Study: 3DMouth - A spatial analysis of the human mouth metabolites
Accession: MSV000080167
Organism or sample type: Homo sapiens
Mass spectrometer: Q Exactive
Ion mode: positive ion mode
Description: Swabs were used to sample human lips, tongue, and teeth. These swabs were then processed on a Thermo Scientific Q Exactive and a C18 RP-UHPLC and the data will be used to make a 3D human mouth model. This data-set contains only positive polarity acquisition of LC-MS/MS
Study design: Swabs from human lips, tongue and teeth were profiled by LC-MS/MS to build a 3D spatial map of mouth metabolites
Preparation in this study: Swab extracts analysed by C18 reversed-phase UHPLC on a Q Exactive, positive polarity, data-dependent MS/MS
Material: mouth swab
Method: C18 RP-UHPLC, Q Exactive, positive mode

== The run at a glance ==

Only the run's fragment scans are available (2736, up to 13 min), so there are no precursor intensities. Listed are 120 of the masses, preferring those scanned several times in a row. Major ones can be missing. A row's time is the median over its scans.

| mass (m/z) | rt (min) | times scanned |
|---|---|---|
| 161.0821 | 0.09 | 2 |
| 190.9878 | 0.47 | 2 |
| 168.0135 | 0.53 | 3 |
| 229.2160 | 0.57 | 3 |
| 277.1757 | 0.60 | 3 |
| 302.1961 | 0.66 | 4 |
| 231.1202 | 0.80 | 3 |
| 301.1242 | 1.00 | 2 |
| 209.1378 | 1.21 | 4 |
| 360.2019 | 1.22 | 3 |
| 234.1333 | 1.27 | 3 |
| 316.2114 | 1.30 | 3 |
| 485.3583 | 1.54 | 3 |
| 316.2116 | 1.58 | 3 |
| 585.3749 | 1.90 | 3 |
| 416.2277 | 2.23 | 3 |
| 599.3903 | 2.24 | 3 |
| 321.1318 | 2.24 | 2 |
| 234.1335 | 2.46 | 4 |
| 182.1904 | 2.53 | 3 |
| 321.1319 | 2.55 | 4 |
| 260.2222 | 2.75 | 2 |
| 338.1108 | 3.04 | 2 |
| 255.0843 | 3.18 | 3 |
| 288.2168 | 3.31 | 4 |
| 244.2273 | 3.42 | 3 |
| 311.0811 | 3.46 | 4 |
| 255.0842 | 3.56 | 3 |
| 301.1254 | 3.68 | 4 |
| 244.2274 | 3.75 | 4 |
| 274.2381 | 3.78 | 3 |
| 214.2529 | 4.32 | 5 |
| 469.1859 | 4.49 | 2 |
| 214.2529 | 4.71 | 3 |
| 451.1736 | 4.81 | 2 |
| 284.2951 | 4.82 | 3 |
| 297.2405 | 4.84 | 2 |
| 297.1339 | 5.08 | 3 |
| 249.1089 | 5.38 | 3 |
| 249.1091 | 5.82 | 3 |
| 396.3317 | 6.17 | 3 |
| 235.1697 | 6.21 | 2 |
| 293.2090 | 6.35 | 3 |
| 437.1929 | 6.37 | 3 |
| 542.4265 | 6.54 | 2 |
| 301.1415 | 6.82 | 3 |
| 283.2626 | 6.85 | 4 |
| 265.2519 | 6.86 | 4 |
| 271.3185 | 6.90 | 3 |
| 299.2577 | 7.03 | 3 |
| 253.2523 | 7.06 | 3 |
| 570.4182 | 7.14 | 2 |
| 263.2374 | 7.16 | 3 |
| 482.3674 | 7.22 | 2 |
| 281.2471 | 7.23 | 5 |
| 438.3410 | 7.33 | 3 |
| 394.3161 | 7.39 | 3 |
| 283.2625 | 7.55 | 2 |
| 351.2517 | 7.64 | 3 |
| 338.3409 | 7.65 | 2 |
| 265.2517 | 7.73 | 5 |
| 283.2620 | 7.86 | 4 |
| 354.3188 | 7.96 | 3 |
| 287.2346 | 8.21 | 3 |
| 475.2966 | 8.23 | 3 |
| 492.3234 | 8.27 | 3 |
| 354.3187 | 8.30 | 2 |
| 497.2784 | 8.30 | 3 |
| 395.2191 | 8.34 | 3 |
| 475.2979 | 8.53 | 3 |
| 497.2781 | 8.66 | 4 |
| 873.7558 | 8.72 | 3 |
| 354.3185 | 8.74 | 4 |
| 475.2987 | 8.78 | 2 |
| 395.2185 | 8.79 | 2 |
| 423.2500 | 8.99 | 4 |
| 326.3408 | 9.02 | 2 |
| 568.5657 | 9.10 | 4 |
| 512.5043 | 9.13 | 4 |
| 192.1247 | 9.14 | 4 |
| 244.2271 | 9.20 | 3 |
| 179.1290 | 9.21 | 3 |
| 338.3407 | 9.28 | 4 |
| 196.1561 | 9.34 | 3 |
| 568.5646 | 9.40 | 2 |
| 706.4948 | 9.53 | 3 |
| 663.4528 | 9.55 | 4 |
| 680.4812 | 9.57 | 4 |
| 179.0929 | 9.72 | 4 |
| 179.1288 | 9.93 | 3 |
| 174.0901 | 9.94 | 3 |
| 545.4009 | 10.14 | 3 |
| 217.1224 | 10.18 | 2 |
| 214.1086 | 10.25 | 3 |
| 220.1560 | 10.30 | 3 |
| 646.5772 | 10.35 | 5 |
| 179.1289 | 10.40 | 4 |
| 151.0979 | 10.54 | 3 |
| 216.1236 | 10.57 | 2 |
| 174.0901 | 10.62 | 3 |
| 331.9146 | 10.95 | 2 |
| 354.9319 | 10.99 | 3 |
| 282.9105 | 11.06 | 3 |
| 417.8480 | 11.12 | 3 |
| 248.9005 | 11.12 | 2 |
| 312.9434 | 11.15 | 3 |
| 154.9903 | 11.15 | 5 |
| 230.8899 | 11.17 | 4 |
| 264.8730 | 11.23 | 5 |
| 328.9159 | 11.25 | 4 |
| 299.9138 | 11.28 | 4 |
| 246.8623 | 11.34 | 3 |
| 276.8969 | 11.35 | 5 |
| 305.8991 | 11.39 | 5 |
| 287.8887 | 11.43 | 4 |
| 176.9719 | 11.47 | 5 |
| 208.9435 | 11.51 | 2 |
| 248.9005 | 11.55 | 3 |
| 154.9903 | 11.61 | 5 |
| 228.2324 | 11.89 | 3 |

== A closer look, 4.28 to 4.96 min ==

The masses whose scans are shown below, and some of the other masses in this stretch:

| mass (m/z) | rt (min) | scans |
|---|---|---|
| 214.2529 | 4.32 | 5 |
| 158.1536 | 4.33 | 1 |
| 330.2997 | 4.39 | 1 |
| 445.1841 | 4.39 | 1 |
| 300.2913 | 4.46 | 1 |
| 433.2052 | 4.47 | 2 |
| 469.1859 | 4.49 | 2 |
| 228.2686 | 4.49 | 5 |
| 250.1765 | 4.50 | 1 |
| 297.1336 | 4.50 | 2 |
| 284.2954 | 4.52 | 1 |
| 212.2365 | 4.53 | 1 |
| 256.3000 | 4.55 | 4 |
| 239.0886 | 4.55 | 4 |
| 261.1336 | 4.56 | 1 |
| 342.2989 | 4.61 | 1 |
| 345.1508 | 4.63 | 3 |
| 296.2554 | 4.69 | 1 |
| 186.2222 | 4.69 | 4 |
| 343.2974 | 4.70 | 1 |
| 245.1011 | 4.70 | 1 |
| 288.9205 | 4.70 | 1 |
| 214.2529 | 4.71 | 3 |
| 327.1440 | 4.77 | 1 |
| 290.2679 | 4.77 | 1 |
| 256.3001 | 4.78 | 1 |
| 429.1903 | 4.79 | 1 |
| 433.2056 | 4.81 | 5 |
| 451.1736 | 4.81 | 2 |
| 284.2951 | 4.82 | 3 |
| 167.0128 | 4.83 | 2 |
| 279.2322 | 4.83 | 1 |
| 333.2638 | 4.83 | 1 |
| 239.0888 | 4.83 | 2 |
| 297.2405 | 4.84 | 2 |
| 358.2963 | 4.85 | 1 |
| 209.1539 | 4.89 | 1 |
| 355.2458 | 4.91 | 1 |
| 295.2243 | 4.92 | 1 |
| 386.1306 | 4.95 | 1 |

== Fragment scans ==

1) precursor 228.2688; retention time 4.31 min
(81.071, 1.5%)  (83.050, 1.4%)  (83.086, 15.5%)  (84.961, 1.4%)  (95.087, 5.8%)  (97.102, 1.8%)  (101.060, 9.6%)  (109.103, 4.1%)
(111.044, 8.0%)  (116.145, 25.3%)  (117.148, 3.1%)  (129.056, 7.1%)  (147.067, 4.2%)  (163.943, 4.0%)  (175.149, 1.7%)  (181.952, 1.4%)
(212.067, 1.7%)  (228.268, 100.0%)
Composition C15H34N+; not identified further.

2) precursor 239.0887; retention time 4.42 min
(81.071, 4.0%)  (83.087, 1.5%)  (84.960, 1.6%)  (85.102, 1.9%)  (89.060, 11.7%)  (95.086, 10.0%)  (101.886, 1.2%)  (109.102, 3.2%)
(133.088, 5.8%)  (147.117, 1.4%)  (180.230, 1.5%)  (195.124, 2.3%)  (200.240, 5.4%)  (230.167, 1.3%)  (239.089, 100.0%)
C10H16NaO5+; most likely C10H16O5 as [M+Na]+. No structure assigned. This scan alone may not settle the call.
Annotated peaks:
  239.089 = C10H16NaO5+ precursor
  133.088 = C6H13O3+
  109.102 = C8H13+
  95.086 = C7H11+
  89.060 = C4H9O2+
  85.102 = C6H13+
  83.087 = C6H11+
  81.071 = C6H9+

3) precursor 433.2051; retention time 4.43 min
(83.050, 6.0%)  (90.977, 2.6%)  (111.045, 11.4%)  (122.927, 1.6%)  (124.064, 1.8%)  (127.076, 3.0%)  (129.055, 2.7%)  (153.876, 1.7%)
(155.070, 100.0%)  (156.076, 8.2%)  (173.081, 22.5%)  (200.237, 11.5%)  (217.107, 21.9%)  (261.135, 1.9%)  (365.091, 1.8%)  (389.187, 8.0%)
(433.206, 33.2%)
Tentatively 1,4,7,14,17,20-hexaoxacyclohexacosane-8,13,21,26-tetrone, O=C1CCCCC(=O)OCCOCCOC(=O)CCCCC(=O)OCCOCCO1 (C20H32O10, [M+H]+). Class: Carboxylic acids and derivatives.
Annotated peaks:
  433.206 = C20H33O10+ precursor
  217.107 = C10H17O5+
  173.081 = C8H13O4+
  155.070 = C8H11O3+
  111.045 = C6H7O2+
  83.050 = C5H7O+
Possible structures for C20H32O10 [M+H]+ (probability):
  1,4,7,14,17,20-hexaoxacyclohexacosane-8,13,21,26-tetrone, O=C1CCCCC(=O)OCCOCCOC(=O)CCCCC(=O)OCCOCCO1 65%
  none of these 35%

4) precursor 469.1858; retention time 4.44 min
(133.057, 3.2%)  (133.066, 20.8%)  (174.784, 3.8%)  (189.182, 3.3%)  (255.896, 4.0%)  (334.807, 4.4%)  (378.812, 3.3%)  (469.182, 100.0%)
Ion formula probably C24H30NaO8+. This scan alone may not settle the call.

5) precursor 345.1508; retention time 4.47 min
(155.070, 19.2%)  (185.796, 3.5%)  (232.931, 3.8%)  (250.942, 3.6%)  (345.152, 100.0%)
Ion formula probably C16H25O8+. This scan alone may not settle the call.
Annotated peaks:
  345.152 = C16H25O8+ precursor
  155.070 = C8H11O3+

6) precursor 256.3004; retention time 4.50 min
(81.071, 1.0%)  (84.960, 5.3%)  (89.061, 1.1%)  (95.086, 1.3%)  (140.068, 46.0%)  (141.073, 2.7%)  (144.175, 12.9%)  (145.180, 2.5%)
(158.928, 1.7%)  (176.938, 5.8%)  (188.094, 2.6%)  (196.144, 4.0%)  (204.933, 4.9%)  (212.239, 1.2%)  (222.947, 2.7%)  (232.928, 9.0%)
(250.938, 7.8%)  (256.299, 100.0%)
Ion formula probably C17H38N+. The call may need more than this one scan.

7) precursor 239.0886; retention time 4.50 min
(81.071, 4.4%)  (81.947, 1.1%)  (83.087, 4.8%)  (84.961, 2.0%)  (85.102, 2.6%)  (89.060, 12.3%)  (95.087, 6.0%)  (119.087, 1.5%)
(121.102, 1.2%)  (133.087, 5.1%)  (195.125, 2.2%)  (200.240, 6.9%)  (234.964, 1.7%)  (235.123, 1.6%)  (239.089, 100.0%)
C10H16NaO5+; most likely C10H16O5 as [M+Na]+. No structure assigned. This scan alone may not settle the call.
Annotated peaks:
  239.089 = C10H16NaO5+ precursor
  133.087 = C6H13O3+
  121.102 = C9H13+
  119.087 = C9H11+
  95.087 = C7H11+
  89.060 = C4H9O2+
  85.102 = C6H13+
  83.087 = C6H11+
  81.071 = C6H9+

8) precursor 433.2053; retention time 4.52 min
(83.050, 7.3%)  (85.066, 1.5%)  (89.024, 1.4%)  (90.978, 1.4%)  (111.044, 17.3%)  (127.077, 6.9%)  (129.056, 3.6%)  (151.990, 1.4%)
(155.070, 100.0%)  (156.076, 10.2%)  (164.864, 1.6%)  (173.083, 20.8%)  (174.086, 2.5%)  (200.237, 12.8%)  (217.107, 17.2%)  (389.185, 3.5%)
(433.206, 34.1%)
Tentatively 1,4,7,14,17,20-hexaoxacyclohexacosane-8,13,21,26-tetrone, O=C1CCCCC(=O)OCCOCCOC(=O)CCCCC(=O)OCCOCCO1 (C20H32O10, [M+H]+). Class: Carboxylic acids and derivatives.
Annotated peaks:
  433.206 = C20H33O10+ precursor
  217.107 = C10H17O5+
  173.083 = C8H13O4+
  155.070 = C8H11O3+
  127.077 = C7H11O2+
  111.044 = C6H7O2+
  83.050 = C5H7O+
Possible structures for C20H32O10 [M+H]+ (probability):
  1,4,7,14,17,20-hexaoxacyclohexacosane-8,13,21,26-tetrone, O=C1CCCCC(=O)OCCOCCOC(=O)CCCCC(=O)OCCOCCO1 66%
  none of these 34%

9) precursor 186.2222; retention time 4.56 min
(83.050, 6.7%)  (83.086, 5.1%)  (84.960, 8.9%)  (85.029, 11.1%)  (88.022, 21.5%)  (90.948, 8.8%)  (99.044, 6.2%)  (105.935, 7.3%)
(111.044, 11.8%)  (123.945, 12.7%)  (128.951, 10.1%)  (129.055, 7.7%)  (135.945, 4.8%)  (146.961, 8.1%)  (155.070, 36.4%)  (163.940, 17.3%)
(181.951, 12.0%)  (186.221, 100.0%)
Ion formula probably C12H28N+. May be an in-source fragment. Some main peaks are unassigned, so the spectrum may be mixed.

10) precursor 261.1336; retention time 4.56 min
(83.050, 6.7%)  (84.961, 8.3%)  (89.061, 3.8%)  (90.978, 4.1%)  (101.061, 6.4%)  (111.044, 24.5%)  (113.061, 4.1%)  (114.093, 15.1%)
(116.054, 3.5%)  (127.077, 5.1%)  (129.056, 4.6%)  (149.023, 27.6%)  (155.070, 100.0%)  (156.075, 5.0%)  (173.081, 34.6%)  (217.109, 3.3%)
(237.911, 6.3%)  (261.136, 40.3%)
Likely magnesium adduct ion: MgC12H19N3O2+.

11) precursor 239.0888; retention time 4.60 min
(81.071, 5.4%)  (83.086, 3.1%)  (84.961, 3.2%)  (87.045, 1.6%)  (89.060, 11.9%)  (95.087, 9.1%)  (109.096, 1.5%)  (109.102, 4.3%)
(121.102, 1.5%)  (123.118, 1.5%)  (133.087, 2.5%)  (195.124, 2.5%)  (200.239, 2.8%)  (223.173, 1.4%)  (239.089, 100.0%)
By mass alone: 109.102 C8H13+, 95.087 C7H11+, 89.060 C4H9O2+, 87.045 C4H7O2+, 83.086 C6H11+, 81.071 C6H9+. Candidate ion formulas, none certain: C10H16NaO5+, score 0.08. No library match.

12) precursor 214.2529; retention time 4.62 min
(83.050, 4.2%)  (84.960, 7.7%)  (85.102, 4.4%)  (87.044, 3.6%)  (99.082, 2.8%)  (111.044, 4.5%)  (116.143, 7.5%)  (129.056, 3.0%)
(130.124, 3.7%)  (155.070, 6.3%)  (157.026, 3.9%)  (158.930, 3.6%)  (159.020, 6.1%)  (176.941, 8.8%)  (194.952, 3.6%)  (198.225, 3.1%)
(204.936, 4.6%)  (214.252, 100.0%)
Ion formula probably C14H32N+. The call may need more than this one scan.

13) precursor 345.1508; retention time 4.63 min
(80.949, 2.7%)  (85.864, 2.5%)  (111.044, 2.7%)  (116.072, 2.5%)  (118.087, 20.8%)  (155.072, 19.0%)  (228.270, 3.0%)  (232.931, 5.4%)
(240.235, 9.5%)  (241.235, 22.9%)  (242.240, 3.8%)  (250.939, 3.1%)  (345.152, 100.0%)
Ion formula probably C16H25O8+. This scan alone may not settle the call.

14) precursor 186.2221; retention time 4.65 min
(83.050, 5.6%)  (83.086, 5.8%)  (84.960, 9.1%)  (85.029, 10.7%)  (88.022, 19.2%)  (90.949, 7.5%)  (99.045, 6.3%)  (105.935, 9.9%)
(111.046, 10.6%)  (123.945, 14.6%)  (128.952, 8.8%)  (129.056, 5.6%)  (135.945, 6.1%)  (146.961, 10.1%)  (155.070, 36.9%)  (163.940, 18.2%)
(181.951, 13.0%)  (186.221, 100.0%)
Ion formula probably C12H28N+. May be an in-source fragment. Some main peaks are unassigned, so the spectrum may be mixed.

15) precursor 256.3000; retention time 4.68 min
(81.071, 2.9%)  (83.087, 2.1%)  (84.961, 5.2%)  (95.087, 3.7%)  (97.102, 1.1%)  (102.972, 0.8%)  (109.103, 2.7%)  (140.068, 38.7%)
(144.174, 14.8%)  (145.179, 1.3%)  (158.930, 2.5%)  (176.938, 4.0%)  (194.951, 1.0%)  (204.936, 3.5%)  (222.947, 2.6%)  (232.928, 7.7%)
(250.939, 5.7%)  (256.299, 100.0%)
By mass alone: 144.174 C9H22N+. Formula: undetermined. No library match.

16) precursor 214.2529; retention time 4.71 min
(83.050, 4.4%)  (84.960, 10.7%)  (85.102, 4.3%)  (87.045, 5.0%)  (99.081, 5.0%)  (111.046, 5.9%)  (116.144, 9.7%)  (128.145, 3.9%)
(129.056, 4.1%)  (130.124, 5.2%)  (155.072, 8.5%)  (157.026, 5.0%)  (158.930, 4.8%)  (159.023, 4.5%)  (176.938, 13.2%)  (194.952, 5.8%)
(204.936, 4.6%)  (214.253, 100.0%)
Ion formula probably C14H32N+. The call may need more than this one scan.

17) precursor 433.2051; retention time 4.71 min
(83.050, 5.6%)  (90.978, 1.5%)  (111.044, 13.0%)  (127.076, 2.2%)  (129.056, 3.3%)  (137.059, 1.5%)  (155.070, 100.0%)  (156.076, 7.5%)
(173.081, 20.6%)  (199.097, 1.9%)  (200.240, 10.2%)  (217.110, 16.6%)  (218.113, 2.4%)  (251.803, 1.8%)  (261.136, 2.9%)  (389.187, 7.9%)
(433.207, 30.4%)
Tentatively 1,4,7,14,17,20-hexaoxacyclohexacosane-8,13,21,26-tetrone, O=C1CCCCC(=O)OCCOCCOC(=O)CCCCC(=O)OCCOCCO1 (C20H32O10, [M+H]+). Class: Carboxylic acids and derivatives.
Annotated peaks:
  433.207 = C20H33O10+ precursor
  173.081 = C8H13O4+
  155.070 = C8H11O3+
  111.044 = C6H7O2+
  83.050 = C5H7O+
Possible structures for C20H32O10 [M+H]+ (probability):
  1,4,7,14,17,20-hexaoxacyclohexacosane-8,13,21,26-tetrone, O=C1CCCCC(=O)OCCOCCOC(=O)CCCCC(=O)OCCOCCO1 66%
  none of these 34%

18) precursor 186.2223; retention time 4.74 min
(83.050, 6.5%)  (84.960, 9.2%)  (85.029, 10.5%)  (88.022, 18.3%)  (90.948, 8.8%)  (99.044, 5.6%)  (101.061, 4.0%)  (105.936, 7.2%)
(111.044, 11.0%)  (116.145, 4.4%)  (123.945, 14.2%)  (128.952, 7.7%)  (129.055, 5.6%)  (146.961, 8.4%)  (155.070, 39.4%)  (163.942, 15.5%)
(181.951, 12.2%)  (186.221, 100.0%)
By mass alone: 116.145 C7H18N+. Formula: undetermined. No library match.

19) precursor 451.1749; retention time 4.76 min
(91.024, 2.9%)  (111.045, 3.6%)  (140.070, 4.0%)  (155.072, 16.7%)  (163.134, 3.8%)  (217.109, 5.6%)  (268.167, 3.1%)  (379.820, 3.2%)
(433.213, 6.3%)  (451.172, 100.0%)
Ion formula probably C24H28NaO7+. Another ion of the same compound would help confirm this.
Annotated peaks:
  451.172 = C24H28NaO7+ precursor
  217.109 = C10H17O5+
  163.134 = C8H19O3+
  155.072 = C8H11O3+
  111.045 = C6H7O2+

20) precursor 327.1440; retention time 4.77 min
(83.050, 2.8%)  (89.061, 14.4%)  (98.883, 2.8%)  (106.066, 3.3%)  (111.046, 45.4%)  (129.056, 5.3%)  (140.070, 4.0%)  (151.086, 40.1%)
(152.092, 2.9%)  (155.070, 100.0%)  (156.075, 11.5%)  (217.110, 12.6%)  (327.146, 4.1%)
Ion formula probably C16H23O7+.
Annotated peaks:
  327.146 = C16H23O7+ precursor
  217.110 = C10H17O5+
  155.070 = C8H11O3+
  129.056 = C6H9O3+
  111.046 = C6H7O2+
  89.061 = C4H9O2+

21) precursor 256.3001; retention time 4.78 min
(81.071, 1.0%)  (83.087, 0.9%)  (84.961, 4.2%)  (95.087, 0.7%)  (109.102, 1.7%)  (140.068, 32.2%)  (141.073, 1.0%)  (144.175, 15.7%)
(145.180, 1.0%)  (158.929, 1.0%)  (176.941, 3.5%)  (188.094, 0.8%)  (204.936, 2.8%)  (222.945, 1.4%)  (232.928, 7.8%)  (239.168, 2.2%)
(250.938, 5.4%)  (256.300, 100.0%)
Composition C17H38N+; not identified further. This scan alone may not settle the call.

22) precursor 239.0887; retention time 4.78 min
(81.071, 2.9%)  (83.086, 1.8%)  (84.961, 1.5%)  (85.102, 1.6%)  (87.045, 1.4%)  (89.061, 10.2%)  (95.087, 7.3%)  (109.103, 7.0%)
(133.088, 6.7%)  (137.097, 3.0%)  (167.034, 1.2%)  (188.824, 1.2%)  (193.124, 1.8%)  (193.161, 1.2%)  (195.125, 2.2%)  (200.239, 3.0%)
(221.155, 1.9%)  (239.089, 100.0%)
Tentatively Lactone G (AA-DEG), O=C1CCCCC(=O)OCCOCCO1 (C10H16O5, [M+Na]+). Another ion of the same compound would help confirm this.
Annotated peaks:
  239.089 = C10H16NaO5+ precursor
  137.097 = C9H13O+
  133.088 = C6H13O3+
  109.103 = C8H13+
  95.087 = C7H11+
  89.061 = C4H9O2+
  87.045 = C4H7O2+
  85.102 = C6H13+
  83.086 = C6H11+
  81.071 = C6H9+

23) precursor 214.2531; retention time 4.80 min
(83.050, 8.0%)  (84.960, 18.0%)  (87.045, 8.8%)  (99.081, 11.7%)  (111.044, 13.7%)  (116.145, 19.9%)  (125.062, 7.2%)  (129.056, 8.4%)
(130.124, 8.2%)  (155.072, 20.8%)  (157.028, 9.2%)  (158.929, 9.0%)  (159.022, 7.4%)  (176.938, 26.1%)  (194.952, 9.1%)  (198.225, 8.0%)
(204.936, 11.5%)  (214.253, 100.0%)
Ion formula probably C14H32N+. The call may need more than this one scan.

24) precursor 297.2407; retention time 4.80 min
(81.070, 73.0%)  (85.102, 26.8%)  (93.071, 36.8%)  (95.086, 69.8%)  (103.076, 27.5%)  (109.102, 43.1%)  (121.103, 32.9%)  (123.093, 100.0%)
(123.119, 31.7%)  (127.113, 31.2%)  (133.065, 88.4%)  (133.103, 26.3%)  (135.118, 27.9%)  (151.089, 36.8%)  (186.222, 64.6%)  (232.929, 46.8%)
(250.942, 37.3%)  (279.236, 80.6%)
Ion formula probably C18H33O3+. This scan alone may not settle the call.
Annotated peaks:
  135.118 = C10H15+
  133.103 = C10H13+
  133.065 = C9H9O+
  127.113 = C8H15O+
  123.119 = C9H15+
  121.103 = C9H13+
  109.102 = C8H13+
  103.076 = C5H11O2+
  95.086 = C7H11+
  93.071 = C7H9+
  85.102 = C6H13+
  81.070 = C6H9+

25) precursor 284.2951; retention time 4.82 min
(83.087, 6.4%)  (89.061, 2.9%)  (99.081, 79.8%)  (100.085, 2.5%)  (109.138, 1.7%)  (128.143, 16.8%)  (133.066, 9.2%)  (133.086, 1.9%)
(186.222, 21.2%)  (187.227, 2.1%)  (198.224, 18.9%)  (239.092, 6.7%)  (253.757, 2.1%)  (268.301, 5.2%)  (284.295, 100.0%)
C18H38NO+; most likely C18H37NO as [M+H]+. No structure assigned.
Annotated peaks:
  284.295 = C18H38NO+ precursor
  198.224 = C13H28N+
  186.222 = C12H28N+
  128.143 = C8H18N+
  99.081 = C6H11O+
  83.087 = C6H11+

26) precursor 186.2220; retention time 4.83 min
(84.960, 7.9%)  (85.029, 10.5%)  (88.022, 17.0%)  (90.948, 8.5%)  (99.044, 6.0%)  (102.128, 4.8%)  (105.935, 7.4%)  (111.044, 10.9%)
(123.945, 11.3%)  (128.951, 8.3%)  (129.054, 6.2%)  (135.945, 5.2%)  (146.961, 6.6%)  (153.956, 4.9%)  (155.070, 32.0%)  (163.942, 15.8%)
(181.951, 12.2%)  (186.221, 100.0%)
Ion formula probably C12H28N+. May be an in-source fragment.

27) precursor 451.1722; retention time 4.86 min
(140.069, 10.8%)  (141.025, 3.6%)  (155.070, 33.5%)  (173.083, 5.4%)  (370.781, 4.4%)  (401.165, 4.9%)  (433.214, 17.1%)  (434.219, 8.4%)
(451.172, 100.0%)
Ion formula probably C24H28NaO7+. Another ion of the same compound would help confirm this.

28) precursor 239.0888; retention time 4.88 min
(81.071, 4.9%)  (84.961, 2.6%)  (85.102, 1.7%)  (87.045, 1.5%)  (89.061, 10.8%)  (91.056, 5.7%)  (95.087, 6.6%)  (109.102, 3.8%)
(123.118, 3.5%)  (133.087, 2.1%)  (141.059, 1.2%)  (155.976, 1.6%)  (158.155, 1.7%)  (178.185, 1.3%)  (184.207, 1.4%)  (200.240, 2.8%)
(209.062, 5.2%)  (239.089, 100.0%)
By mass alone: 109.102 C8H13+, 95.087 C7H11+, 89.061 C4H9O2+, 87.045 C4H7O2+, 85.102 C6H13+, 81.071 C6H9+. Formula: undetermined. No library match.

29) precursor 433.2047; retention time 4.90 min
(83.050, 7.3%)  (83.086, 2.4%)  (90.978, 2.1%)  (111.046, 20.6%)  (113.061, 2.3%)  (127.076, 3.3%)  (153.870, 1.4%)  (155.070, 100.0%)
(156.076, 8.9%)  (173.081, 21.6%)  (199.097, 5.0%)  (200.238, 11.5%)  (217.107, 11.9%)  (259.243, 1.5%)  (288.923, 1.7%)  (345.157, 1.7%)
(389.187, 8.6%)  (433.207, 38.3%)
Tentatively 1,4,7,14,17,20-hexaoxacyclohexacosane-8,13,21,26-tetrone, O=C1CCCCC(=O)OCCOCCOC(=O)CCCCC(=O)OCCOCCO1 (C20H32O10, [M+H]+). Class: Carboxylic acids and derivatives.
Annotated peaks:
  433.207 = C20H33O10+ precursor
  217.107 = C10H17O5+
  199.097 = C10H15O4+
  173.081 = C8H13O4+
  155.070 = C8H11O3+
  111.046 = C6H7O2+
  83.050 = C5H7O+
Possible structures for C20H32O10 [M+H]+ (probability):
  1,4,7,14,17,20-hexaoxacyclohexacosane-8,13,21,26-tetrone, O=C1CCCCC(=O)OCCOCCOC(=O)CCCCC(=O)OCCOCCO1 66%
  none of these 34%

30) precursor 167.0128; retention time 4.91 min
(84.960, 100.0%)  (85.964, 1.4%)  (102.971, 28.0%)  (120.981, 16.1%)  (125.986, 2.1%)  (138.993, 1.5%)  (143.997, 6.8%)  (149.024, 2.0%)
Likely inorganic or metal-containing ion.

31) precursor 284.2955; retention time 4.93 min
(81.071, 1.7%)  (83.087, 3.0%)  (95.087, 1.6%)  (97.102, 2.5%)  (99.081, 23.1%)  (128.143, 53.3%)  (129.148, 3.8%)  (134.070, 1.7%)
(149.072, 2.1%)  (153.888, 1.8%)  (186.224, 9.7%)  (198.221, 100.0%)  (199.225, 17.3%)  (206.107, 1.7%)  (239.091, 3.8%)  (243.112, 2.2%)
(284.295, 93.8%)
C18H38NO+; most likely C18H37NO as [M+H]+. No structure assigned.
Annotated peaks:
  284.295 = C18H38NO+ precursor
  198.221 = C13H28N+
  186.224 = C12H28N+
  128.143 = C8H18N+
  99.081 = C6H11O+

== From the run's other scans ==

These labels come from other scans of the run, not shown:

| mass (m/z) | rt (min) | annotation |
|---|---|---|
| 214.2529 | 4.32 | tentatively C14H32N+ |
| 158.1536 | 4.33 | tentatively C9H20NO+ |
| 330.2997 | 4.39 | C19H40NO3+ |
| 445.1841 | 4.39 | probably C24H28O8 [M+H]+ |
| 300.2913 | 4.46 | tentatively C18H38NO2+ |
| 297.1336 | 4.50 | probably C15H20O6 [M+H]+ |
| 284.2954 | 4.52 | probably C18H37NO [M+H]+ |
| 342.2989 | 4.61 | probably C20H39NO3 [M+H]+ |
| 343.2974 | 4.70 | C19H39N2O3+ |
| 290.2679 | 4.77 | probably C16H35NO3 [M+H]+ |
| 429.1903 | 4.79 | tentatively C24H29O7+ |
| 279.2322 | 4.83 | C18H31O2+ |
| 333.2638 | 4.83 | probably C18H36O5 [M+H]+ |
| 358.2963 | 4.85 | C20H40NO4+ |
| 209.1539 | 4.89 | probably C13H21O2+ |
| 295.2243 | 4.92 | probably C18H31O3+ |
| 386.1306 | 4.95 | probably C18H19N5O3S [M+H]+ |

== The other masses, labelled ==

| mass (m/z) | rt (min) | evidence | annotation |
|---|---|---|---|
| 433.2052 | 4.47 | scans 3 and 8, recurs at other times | tentatively 1,4,7,14,17,20-hexaoxacyclohexacosane-8,13,21,26-tetrone, C20H32O10 [M+H]+, usually a lab contaminant (perhaps background, or a peak's tail) |
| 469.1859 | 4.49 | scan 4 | tentatively C24H30NaO8+ |
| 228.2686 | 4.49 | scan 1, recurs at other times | probably C15H34N+ (perhaps background, or a peak's tail) |
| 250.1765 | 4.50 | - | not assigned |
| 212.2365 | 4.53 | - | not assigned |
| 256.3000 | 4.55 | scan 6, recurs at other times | tentatively C17H38N+ (perhaps background, or a peak's tail) |
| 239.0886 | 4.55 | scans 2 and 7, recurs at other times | probably C10H16O5 [M+Na]+ (perhaps background, or a peak's tail) |
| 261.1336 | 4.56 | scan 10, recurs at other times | probably a magnesium adduct ion (perhaps background, or a peak's tail) |
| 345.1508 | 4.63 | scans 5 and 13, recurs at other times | tentatively C16H25O8+ (perhaps background, or a peak's tail) |
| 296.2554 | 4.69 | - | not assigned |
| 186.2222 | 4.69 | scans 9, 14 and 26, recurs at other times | tentatively C12H28N+ (the spectrum may be mixed) (perhaps background, or a peak's tail) |
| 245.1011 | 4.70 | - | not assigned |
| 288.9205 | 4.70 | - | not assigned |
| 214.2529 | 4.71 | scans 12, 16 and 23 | tentatively C14H32N+ |
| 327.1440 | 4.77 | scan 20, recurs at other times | tentatively C16H23O7+ (perhaps background, or a peak's tail) |
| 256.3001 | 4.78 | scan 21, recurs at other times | probably C17H38N+ (perhaps background, or a peak's tail) |
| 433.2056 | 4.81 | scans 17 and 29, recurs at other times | tentatively 1,4,7,14,17,20-hexaoxacyclohexacosane-8,13,21,26-tetrone, C20H32O10 [M+H]+, usually a lab contaminant (perhaps background, or a peak's tail) |
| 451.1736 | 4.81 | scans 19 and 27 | tentatively C24H28NaO7+ |
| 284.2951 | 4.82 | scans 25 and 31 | probably C18H37NO [M+H]+ |
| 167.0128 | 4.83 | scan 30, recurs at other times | probably an inorganic or metal-containing ion (perhaps background, or a peak's tail) |
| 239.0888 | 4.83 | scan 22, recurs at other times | tentatively Lactone G (AA-DEG), C10H16O5 [M+Na]+, usually a lab contaminant (perhaps background, or a peak's tail) |
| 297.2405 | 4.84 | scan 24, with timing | probably [M+H-2H2O]+ of the molecule that gives 333.2638 (C18H36O5) |
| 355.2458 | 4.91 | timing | probably [M+Na]+ of the molecule that gives 333.2638 (C18H36O5) |

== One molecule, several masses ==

- At 4.83 min, 3 masses probably come from one molecule, C18H36O5: 333.2638 [M+H]+, 355.2458 [M+Na]+ and 297.2405 [M+H-2H2O]+.